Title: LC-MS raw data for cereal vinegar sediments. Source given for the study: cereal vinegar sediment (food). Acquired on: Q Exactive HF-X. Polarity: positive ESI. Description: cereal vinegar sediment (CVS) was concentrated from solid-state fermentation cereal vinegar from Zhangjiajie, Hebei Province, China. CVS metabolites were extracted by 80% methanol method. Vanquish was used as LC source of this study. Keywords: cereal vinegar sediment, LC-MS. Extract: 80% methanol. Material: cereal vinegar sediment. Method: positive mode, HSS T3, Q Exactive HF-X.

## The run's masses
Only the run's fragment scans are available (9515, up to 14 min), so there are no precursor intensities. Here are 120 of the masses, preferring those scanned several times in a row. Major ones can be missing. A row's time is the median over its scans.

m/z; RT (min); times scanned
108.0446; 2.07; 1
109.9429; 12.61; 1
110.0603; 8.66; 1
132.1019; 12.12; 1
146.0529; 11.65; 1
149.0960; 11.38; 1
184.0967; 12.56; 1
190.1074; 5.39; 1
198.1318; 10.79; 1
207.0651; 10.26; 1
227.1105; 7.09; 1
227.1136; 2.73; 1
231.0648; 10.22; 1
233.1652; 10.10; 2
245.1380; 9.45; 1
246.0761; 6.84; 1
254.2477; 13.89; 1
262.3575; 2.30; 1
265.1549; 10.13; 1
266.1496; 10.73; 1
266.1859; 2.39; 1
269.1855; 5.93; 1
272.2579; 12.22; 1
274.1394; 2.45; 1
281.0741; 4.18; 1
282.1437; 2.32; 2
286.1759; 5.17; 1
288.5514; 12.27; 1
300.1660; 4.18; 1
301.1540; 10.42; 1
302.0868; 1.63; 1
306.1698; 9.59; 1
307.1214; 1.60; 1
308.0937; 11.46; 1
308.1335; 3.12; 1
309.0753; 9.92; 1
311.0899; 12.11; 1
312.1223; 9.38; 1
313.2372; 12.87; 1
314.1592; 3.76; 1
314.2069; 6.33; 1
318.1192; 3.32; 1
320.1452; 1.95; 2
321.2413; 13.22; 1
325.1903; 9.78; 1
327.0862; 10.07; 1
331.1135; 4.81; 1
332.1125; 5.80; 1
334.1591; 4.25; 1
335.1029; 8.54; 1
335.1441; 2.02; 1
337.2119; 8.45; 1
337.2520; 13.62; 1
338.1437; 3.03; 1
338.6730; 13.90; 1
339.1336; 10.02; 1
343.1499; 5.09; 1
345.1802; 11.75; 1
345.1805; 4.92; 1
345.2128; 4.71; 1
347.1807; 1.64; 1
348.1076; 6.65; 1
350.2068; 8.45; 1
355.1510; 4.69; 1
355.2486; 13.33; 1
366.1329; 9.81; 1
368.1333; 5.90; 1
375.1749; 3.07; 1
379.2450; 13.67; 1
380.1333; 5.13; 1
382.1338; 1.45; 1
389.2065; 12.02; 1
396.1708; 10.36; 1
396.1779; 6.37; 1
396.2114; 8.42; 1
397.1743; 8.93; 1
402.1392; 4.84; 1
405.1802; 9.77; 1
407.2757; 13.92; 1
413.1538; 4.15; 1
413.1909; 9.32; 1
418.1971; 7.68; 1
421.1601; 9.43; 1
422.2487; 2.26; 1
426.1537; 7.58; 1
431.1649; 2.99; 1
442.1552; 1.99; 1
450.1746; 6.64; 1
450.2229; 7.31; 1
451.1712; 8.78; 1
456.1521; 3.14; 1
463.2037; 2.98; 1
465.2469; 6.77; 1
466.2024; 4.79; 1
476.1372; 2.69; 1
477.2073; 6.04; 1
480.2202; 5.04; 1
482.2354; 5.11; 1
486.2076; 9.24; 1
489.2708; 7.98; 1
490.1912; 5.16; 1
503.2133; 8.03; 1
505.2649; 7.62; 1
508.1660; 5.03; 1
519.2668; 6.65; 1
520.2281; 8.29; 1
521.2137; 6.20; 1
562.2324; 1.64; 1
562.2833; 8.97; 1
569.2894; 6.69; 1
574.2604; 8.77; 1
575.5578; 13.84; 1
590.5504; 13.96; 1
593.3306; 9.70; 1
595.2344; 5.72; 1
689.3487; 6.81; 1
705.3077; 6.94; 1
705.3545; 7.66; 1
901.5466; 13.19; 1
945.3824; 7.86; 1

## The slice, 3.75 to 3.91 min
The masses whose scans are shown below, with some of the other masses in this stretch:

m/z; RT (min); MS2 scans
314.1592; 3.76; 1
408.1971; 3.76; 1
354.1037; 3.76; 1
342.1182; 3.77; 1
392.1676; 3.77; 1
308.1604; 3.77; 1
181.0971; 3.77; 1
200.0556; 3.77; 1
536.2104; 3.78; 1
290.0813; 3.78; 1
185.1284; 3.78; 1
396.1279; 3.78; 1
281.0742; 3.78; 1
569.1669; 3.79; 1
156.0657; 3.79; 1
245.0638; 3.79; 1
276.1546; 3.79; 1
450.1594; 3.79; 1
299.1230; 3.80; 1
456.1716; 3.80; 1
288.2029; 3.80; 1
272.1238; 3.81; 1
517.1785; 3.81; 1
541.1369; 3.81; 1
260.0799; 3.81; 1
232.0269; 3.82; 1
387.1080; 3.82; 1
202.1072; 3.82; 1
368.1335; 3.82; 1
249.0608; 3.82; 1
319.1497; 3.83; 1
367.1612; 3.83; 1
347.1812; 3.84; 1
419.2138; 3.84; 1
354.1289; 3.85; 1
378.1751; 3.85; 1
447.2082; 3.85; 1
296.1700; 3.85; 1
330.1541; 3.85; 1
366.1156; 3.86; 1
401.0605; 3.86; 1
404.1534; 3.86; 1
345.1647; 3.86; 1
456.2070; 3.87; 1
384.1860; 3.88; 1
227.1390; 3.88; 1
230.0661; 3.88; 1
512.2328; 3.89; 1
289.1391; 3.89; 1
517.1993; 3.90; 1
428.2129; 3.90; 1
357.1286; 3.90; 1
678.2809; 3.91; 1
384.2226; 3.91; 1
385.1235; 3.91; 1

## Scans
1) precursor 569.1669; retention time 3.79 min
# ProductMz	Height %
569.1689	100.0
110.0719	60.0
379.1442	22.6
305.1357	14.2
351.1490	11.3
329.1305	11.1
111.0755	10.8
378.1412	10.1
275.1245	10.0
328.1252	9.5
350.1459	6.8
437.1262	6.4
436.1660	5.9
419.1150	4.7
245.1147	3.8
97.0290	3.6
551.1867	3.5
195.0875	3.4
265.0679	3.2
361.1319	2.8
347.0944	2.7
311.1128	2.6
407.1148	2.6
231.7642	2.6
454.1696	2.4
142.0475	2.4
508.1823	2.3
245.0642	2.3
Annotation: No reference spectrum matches. No confident formula. Neutral losses: C5H8O4 to 437.1262. By mass alone: 110.0719 C5H8N3+, 97.0290 C5H5O2+.

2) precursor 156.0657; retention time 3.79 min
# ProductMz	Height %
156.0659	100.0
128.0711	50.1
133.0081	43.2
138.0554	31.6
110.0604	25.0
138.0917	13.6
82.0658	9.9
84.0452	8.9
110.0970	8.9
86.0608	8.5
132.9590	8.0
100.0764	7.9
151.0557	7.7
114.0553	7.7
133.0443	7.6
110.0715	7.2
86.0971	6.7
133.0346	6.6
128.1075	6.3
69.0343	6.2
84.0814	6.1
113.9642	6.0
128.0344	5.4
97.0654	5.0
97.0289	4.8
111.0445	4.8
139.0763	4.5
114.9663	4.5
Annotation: Ion C7H10NO3+, likely [M+H]+ of C7H9NO3; structure open.
Annotated peaks:
- m/z 156.0659 C7H10NO3+ precursor
- m/z 138.0554 C7H8NO2+ loss of H2O
- m/z 128.0711 C6H10NO2+ loss of CO
- m/z 128.0344 C5H6NO3+ loss of C2H4
- m/z 114.0553 C5H8NO2+ loss of C2H2O
- m/z 111.0445 C6H7O2+ loss of CH3NO
- m/z 110.0604 C6H8NO+ loss of CH2O2
- m/z 100.0764 C5H10NO+ loss of C2O2
- m/z 97.0654 C6H9O+ loss of CHNO2
- m/z 97.0289 C5H5O2+ loss of C2H5NO
- m/z 86.0608 C4H8NO+ loss of C3H2O2
- m/z 84.0814 C5H10N+ loss of C2O3
- m/z 84.0452 C4H6NO+ loss of C3H4O2
- m/z 82.0658 C5H8N+ loss of C2H2O3
- m/z 69.0343 C4H5O+ loss of C3H5NO2

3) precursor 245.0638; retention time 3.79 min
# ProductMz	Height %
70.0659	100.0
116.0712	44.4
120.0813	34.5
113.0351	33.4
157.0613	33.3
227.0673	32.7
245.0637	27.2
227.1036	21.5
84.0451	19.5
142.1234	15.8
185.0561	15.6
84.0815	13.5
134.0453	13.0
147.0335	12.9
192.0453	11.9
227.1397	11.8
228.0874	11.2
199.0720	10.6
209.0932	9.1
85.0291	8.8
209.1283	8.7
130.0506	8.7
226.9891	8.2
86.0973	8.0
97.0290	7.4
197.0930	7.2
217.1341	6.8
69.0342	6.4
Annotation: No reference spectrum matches. No confident formula. By mass alone: 113.0351 C4H5N2O2+, 85.0291 C4H5O2+, 84.0451 C4H6NO+, 70.0659 C4H8N+, 69.0342 C4H5O+.

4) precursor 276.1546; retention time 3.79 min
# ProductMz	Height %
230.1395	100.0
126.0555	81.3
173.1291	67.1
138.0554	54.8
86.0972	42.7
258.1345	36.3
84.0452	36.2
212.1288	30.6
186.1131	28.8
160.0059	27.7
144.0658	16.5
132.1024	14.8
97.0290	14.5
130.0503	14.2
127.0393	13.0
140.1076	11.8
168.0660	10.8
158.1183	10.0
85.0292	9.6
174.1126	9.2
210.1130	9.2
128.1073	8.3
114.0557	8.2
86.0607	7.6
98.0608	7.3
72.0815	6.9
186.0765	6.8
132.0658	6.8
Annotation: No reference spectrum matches. Ranked ion formulas (unconfirmed): C11H22N3O5+ 0.14. By mass alone: 173.1291 C8H17N2O2+, 158.1183 C8H16NO2+, 144.0658 C6H10NO3+, 140.1076 C8H14NO+, 132.1024 C6H14NO2+, 132.0658 C5H10NO3+, 130.0503 C5H8NO3+, 128.1073 C7H14NO+, 127.0393 C6H7O3+, 126.0555 C6H8NO2+, 114.0557 C5H8NO2+, 98.0608 C5H8NO+, 97.0290 C5H5O2+, 86.0972 C5H12N+, 86.0607 C4H8NO+, 85.0292 C4H5O2+, 84.0452 C4H6NO+, 72.0815 C4H10N+.

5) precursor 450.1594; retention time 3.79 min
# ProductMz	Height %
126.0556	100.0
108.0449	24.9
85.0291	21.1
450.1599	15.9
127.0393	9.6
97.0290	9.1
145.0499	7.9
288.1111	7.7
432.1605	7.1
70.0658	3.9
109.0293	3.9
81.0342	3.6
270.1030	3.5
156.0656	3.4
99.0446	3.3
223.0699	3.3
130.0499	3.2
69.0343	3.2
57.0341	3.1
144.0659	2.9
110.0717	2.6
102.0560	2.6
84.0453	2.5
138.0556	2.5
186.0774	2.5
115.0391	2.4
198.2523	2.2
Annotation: Ion C18H28NO12+, likely [M+H]+ of C18H27NO12; structure open.
Annotated peaks:
- m/z 450.1599 C18H28NO12+ precursor
- m/z 145.0499 C6H9O4+
- m/z 127.0393 C6H7O3+
- m/z 126.0556 C6H8NO2+
- m/z 108.0449 C6H6NO+
- m/z 97.0290 C5H5O2+
- m/z 85.0291 C4H5O2+

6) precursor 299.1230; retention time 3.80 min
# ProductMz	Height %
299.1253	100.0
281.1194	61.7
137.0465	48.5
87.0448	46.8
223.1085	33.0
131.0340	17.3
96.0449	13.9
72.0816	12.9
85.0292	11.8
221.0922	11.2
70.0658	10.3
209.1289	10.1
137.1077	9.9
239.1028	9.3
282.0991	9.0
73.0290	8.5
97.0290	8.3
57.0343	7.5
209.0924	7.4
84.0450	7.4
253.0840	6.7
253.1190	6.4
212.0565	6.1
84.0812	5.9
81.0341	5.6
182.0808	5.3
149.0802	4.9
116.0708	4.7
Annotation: Tentative composition C13H19N2O6+. May be an in-source fragment.
Annotated peaks:
- m/z 299.1253 C13H19N2O6+ precursor
- m/z 282.0991 C13H16NO6+ loss of NH3
- m/z 253.1190 C12H17N2O4+ loss of CH2O2
- m/z 253.0840 C11H13N2O5+ loss of C2H6O
- m/z 239.1028 C11H15N2O4+ loss of C2H4O2
- m/z 223.1085 C11H15N2O3+ loss of C2H4O3
- m/z 221.0922 C11H13N2O3+ loss of C2H6O3
- m/z 212.0565 C9H10NO5+ loss of C4H9NO
- m/z 209.1289 C11H17N2O2+ loss of C2H2O4
- m/z 209.0924 C10H13N2O3+ loss of C3H6O3
- m/z 137.1077 C8H13N2+
- m/z 131.0340 C5H7O4+
- m/z 116.0708 C5H10NO2+
- m/z 97.0290 C5H5O2+
- m/z 96.0449 C5H6NO+
- m/z 87.0448 C4H7O2+
- m/z 85.0292 C4H5O2+
- m/z 84.0812 C5H10N+
- m/z 84.0450 C4H6NO+
- m/z 81.0341 C5H5O+
- m/z 73.0290 C3H5O2+
- m/z 72.0816 C4H10N+
- m/z 70.0658 C4H8N+
- m/z 57.0343 C3H5O+

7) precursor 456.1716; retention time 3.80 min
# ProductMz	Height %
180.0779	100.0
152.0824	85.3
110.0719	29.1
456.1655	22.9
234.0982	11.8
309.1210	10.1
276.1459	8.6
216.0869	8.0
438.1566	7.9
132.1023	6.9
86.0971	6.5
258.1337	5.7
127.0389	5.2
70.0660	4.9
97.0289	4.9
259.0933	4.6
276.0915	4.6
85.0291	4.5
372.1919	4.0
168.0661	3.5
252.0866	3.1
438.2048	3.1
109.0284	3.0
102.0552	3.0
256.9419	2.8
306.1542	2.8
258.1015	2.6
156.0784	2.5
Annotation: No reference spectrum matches. Ranked ion formulas (unconfirmed): C18H26N5O9+ 0.19. By mass alone: 152.0824 C7H10N3O+, 132.1023 C6H14NO2+, 110.0719 C5H8N3+, 86.0971 C5H12N+.

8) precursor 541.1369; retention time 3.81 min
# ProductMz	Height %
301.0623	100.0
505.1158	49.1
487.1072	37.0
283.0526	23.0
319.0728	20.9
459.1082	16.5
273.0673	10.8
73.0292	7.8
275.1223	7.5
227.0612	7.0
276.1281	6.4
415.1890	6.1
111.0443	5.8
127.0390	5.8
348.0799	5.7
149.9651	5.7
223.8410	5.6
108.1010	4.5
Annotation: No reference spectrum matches. No confident formula. Neutral losses: 3 H2O to 487.1072. By mass alone: 111.0443 C6H7O2+, 73.0292 C3H5O2+.

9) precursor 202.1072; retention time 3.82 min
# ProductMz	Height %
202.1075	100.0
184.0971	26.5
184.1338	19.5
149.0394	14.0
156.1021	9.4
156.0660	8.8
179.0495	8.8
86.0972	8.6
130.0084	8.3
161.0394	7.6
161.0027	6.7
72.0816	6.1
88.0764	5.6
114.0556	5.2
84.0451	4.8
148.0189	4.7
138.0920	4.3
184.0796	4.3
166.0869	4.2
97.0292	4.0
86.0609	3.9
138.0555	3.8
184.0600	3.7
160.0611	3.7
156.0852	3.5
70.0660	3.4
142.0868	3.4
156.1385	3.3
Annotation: Ion C9H16NO4+, likely [M+H]+ of C9H15NO4; structure open.
Annotated peaks:
- m/z 202.1075 C9H16NO4+ precursor
- m/z 184.0971 C9H14NO3+ loss of H2O
- m/z 166.0869 C9H12NO2+ loss of 2 H2O
- m/z 160.0611 C6H10NO4+ loss of C3H6
- m/z 156.1021 C8H14NO2+ loss of CH2O2
- m/z 156.0660 C7H10NO3+ loss of C2H6O
- m/z 142.0868 C7H12NO2+ loss of C2H4O2
- m/z 138.0920 C8H12NO+ loss of CH2O2 + H2O
- m/z 138.0555 C7H8NO2+
- m/z 114.0556 C5H8NO2+ loss of C4H8O2
- m/z 97.0292 C5H5O2+
- m/z 88.0764 C4H10NO+
- m/z 86.0972 C5H12N+
- m/z 86.0609 C4H8NO+
- m/z 84.0451 C4H6NO+
- m/z 72.0816 C4H10N+
- m/z 70.0660 C4H8N+

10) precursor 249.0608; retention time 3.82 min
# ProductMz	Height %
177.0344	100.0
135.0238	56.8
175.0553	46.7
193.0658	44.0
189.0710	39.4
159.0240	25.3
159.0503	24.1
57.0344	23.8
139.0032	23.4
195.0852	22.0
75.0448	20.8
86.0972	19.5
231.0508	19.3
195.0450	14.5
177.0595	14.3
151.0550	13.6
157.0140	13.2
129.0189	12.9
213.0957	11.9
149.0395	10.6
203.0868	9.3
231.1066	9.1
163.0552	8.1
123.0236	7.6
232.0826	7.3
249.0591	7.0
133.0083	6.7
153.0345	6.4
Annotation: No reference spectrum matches. No confident formula. Neutral losses: H2O to 231.0508. By mass alone: 157.0140 C6H5O5+, 129.0189 C5H5O4+, 75.0448 C3H7O2+.

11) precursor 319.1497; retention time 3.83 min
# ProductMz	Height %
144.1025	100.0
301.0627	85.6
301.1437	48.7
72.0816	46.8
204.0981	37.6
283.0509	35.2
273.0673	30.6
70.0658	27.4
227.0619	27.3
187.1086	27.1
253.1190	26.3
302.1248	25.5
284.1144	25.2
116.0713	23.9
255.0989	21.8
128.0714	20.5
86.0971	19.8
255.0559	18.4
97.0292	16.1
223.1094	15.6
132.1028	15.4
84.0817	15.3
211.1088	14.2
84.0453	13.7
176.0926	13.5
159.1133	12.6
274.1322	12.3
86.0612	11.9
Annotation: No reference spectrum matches. No confident formula. Neutral losses: NH3 to 302.1248, H2O + NH3 to 284.1144, C5H8O4 to 187.1086, C8H13NO5 to 116.0713. By mass alone: 159.1133 C7H15N2O2+, 144.1025 C7H14NO2+, 132.1028 C6H14NO2+, 128.0714 C6H10NO2+, 116.0713 C5H10NO2+, 97.0292 C5H5O2+, 86.0971 C5H12N+, 84.0817 C5H10N+, 84.0453 C4H6NO+, 72.0816 C4H10N+, 70.0658 C4H8N+.

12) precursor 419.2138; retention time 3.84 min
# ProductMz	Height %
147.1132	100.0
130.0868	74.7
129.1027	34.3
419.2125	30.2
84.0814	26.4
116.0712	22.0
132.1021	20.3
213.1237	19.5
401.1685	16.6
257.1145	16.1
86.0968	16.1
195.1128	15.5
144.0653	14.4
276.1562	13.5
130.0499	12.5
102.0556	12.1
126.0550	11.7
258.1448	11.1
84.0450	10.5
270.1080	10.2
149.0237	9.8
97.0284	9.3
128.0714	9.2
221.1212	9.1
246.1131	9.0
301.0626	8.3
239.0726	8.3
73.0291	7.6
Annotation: Ion C17H31N4O8+, likely [M+H]+ of C17H30N4O8; structure open.
Annotated peaks:
- m/z 419.2125 C17H31N4O8+ precursor
- m/z 276.1562 C11H22N3O5+
- m/z 257.1145 C11H17N2O5+
- m/z 246.1131 C14H16NO3+
- m/z 213.1237 C10H17N2O3+
- m/z 195.1128 C10H15N2O2+
- m/z 149.0237 C8H5O3+
- m/z 147.1132 C6H15N2O2+
- m/z 144.0653 C6H10NO3+
- m/z 132.1021 C6H14NO2+
- m/z 130.0868 C6H12NO2+
- m/z 130.0499 C5H8NO3+
- m/z 129.1027 C6H13N2O+
- m/z 128.0714 C6H10NO2+
- m/z 126.0550 C6H8NO2+
- m/z 116.0712 C5H10NO2+
- m/z 102.0556 C4H8NO2+
- m/z 97.0284 C5H5O2+
- m/z 86.0968 C5H12N+
- m/z 84.0814 C5H10N+
- m/z 84.0450 C4H6NO+
- m/z 73.0291 C3H5O2+

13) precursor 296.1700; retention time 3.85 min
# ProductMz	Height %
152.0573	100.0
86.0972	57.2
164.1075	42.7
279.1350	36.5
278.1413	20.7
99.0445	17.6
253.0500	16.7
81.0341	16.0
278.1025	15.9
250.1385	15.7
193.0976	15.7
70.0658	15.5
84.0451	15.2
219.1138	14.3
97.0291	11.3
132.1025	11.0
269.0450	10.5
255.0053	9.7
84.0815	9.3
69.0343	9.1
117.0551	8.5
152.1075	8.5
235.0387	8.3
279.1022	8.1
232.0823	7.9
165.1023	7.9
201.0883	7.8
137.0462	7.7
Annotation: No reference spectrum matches. No confident formula. By mass alone: 164.1075 C10H14NO+, 152.1075 C9H14NO+, 132.1025 C6H14NO2+, 117.0551 C5H9O3+, 99.0445 C5H7O2+, 97.0291 C5H5O2+, 86.0972 C5H12N+, 84.0815 C5H10N+, 84.0451 C4H6NO+, 81.0341 C5H5O+, 70.0658 C4H8N+, 69.0343 C4H5O+.

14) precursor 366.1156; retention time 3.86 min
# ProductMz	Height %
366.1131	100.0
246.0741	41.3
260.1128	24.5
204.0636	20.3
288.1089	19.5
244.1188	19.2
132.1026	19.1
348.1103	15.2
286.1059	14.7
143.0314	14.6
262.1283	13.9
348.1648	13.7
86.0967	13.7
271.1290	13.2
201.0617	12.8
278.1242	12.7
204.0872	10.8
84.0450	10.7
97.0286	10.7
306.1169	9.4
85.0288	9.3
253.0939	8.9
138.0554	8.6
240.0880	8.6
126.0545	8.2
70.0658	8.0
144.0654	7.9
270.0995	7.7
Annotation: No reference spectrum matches. No confident formula. Neutral losses: C6H10O5 to 204.0636. By mass alone: 138.0554 C7H8NO2+, 132.1026 C6H14NO2+, 97.0286 C5H5O2+, 86.0967 C5H12N+, 85.0288 C4H5O2+, 84.0450 C4H6NO+, 70.0658 C4H8N+.

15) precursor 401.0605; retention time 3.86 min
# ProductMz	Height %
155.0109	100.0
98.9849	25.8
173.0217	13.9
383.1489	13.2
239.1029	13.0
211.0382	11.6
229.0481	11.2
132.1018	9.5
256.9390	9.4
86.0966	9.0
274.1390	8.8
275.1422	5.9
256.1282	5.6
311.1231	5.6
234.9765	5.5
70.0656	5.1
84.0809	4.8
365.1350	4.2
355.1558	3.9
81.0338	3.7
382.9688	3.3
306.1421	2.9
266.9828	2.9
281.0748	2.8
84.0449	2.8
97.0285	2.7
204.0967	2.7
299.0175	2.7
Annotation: [M+H]+ of C9H22O13P2; a weak lead is bis(glycerophospho)glycerol, O=P(O)(OCC(O)CO)OCC(O)COP(=O)(O)OCC(O)CO or something close to it.
Annotated peaks:
- m/z 229.0481 C6H14O7P+
- m/z 211.0382 C6H12O6P+
- m/z 173.0217 C3H10O6P+
- m/z 155.0109 C3H8O5P+
- m/z 98.9849 H4O4P+

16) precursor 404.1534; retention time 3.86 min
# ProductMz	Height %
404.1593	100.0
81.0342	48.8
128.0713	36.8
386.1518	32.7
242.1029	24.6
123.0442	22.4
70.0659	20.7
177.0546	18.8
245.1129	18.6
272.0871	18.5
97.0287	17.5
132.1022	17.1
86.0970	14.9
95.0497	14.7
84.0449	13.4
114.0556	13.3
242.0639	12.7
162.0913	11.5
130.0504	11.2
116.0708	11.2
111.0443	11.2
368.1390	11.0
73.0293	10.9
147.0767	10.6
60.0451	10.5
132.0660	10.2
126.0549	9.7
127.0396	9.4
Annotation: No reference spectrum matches. No confident formula. Neutral losses: C6H10O5 to 242.1029. By mass alone: 147.0767 C5H11N2O3+, 132.1022 C6H14NO2+, 132.0660 C5H10NO3+, 130.0504 C5H8NO3+, 128.0713 C6H10NO2+, 127.0396 C6H7O3+, 123.0442 C7H7O2+, 116.0708 C5H10NO2+, 114.0556 C5H8NO2+, 111.0443 C6H7O2+, 97.0287 C5H5O2+, 95.0497 C6H7O+, 86.0970 C5H12N+, 84.0449 C4H6NO+, 81.0342 C5H5O+, 73.0293 C3H5O2+, 70.0659 C4H8N+, 60.0451 C2H6NO+.

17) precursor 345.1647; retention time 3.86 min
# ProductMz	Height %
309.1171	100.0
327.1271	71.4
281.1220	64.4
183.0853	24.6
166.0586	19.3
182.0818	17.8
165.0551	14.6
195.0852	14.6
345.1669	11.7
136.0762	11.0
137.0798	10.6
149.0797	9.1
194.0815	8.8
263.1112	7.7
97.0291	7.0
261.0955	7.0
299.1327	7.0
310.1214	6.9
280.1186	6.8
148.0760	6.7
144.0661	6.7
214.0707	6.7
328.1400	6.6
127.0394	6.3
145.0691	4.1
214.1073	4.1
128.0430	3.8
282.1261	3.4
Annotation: Tentative composition C15H25N2O7+. Another ion of the same compound would help confirm this. Much of the strong signal is not assigned to this ion.

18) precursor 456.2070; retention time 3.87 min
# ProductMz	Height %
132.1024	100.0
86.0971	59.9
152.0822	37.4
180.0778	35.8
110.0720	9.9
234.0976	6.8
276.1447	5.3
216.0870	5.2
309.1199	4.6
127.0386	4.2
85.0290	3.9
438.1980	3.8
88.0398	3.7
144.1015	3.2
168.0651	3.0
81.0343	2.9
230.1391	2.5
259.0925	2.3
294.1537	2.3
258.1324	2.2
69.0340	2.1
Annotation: Ion C18H34NO12+, likely [M+H]+ of C18H33NO12; structure open.
Annotated peaks:
- m/z 309.1199 C12H21O9+
- m/z 276.1447 C12H22NO6+
- m/z 234.0976 C9H16NO6+
- m/z 216.0870 C9H14NO5+
- m/z 132.1024 C6H14NO2+
- m/z 127.0386 C6H7O3+
- m/z 86.0971 C5H12N+

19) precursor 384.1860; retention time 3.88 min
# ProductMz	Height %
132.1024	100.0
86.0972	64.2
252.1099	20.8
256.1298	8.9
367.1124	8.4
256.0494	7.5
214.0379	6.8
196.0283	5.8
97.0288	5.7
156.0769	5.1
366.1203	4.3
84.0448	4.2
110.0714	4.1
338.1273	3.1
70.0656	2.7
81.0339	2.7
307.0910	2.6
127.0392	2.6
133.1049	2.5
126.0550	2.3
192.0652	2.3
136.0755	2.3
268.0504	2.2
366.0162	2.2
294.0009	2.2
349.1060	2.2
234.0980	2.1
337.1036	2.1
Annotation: Tentative composition C15H30NO10+. Another ion of the same compound would help confirm this.
Annotated peaks:
- m/z 252.1099 C9H18NO7+
- m/z 132.1024 C6H14NO2+
- m/z 97.0288 C5H5O2+
- m/z 86.0972 C5H12N+
- m/z 84.0448 C4H6NO+

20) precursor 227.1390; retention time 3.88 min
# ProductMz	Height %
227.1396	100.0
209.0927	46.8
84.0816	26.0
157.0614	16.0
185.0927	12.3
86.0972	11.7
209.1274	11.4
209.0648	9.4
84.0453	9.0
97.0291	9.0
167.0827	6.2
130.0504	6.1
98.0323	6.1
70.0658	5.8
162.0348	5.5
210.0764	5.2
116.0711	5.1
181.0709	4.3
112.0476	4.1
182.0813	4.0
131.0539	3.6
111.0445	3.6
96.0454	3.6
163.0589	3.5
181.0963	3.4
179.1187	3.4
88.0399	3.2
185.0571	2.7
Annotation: Tentative composition C11H19N2O3+.
Annotated peaks:
- m/z 227.1396 C11H19N2O3+ precursor
- m/z 185.0927 C8H13N2O3+ loss of C3H6
- m/z 182.0813 C9H12NO3+ loss of C2H7N
- m/z 179.1187 C10H15N2O+ loss of CH4O2
- m/z 167.0827 C8H11N2O2+ loss of C3H8O
- m/z 157.0614 C6H9N2O3+ loss of C5H10
- m/z 130.0504 C5H8NO3+ loss of C6H11N
- m/z 116.0711 C5H10NO2+
- m/z 111.0445 C6H7O2+
- m/z 97.0291 C5H5O2+
- m/z 96.0454 C5H6NO+
- m/z 88.0399 C3H6NO2+
- m/z 86.0972 C5H12N+
- m/z 84.0816 C5H10N+
- m/z 84.0453 C4H6NO+
- m/z 70.0658 C4H8N+

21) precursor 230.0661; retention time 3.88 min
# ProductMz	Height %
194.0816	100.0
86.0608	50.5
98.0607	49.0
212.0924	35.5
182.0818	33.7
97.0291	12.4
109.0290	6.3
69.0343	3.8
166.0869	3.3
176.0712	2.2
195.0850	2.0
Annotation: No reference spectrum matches. No confident formula. By mass alone: 109.0290 C6H5O2+, 98.0607 C5H8NO+, 97.0291 C5H5O2+, 86.0608 C4H8NO+.

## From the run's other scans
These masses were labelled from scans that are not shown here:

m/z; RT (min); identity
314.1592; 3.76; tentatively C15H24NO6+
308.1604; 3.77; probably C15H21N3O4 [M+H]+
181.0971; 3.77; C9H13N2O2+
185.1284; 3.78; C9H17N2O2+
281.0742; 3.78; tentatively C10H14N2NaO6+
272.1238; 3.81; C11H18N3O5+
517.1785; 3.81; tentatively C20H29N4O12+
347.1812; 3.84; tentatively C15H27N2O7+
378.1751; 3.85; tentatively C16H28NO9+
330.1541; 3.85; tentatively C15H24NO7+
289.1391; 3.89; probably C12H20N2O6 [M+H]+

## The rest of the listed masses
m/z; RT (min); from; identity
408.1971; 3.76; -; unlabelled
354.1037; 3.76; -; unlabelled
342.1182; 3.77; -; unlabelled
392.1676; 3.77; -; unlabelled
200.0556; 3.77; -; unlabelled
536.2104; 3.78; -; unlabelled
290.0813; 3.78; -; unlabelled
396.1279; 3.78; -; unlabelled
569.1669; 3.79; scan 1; unlabelled
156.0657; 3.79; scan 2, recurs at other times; probably C7H9NO3 [M+H]+ (perhaps background, or a peak's tail)
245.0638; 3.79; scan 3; unlabelled
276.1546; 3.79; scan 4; unlabelled
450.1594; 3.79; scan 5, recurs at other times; probably C18H27NO12 [M+H]+ (perhaps background, or a peak's tail)
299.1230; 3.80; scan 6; tentatively C13H19N2O6+
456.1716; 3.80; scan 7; unlabelled
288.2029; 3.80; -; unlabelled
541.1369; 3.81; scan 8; unlabelled
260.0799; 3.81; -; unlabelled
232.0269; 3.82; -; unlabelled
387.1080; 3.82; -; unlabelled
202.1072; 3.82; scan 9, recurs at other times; probably C9H15NO4 [M+H]+ (perhaps background, or a peak's tail)
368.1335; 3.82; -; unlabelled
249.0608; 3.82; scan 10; unlabelled
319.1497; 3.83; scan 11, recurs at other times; unlabelled (perhaps background, or a peak's tail)
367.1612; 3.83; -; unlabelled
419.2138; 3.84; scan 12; probably C17H30N4O8 [M+H]+
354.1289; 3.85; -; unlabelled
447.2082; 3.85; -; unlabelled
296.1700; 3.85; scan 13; unlabelled
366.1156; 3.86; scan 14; unlabelled
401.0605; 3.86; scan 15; tentatively bis(glycerophospho)glycerol or an isomer, C9H22O13P2 [M+H]+
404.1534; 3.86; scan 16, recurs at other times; unlabelled (perhaps background, or a peak's tail)
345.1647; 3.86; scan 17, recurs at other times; tentatively C15H25N2O7+ (the spectrum may be mixed) (perhaps background, or a peak's tail)
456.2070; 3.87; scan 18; probably C18H33NO12 [M+H]+
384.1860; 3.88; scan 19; tentatively C15H30NO10+
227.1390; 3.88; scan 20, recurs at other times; tentatively C11H19N2O3+ (perhaps background, or a peak's tail)
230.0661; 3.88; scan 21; unlabelled
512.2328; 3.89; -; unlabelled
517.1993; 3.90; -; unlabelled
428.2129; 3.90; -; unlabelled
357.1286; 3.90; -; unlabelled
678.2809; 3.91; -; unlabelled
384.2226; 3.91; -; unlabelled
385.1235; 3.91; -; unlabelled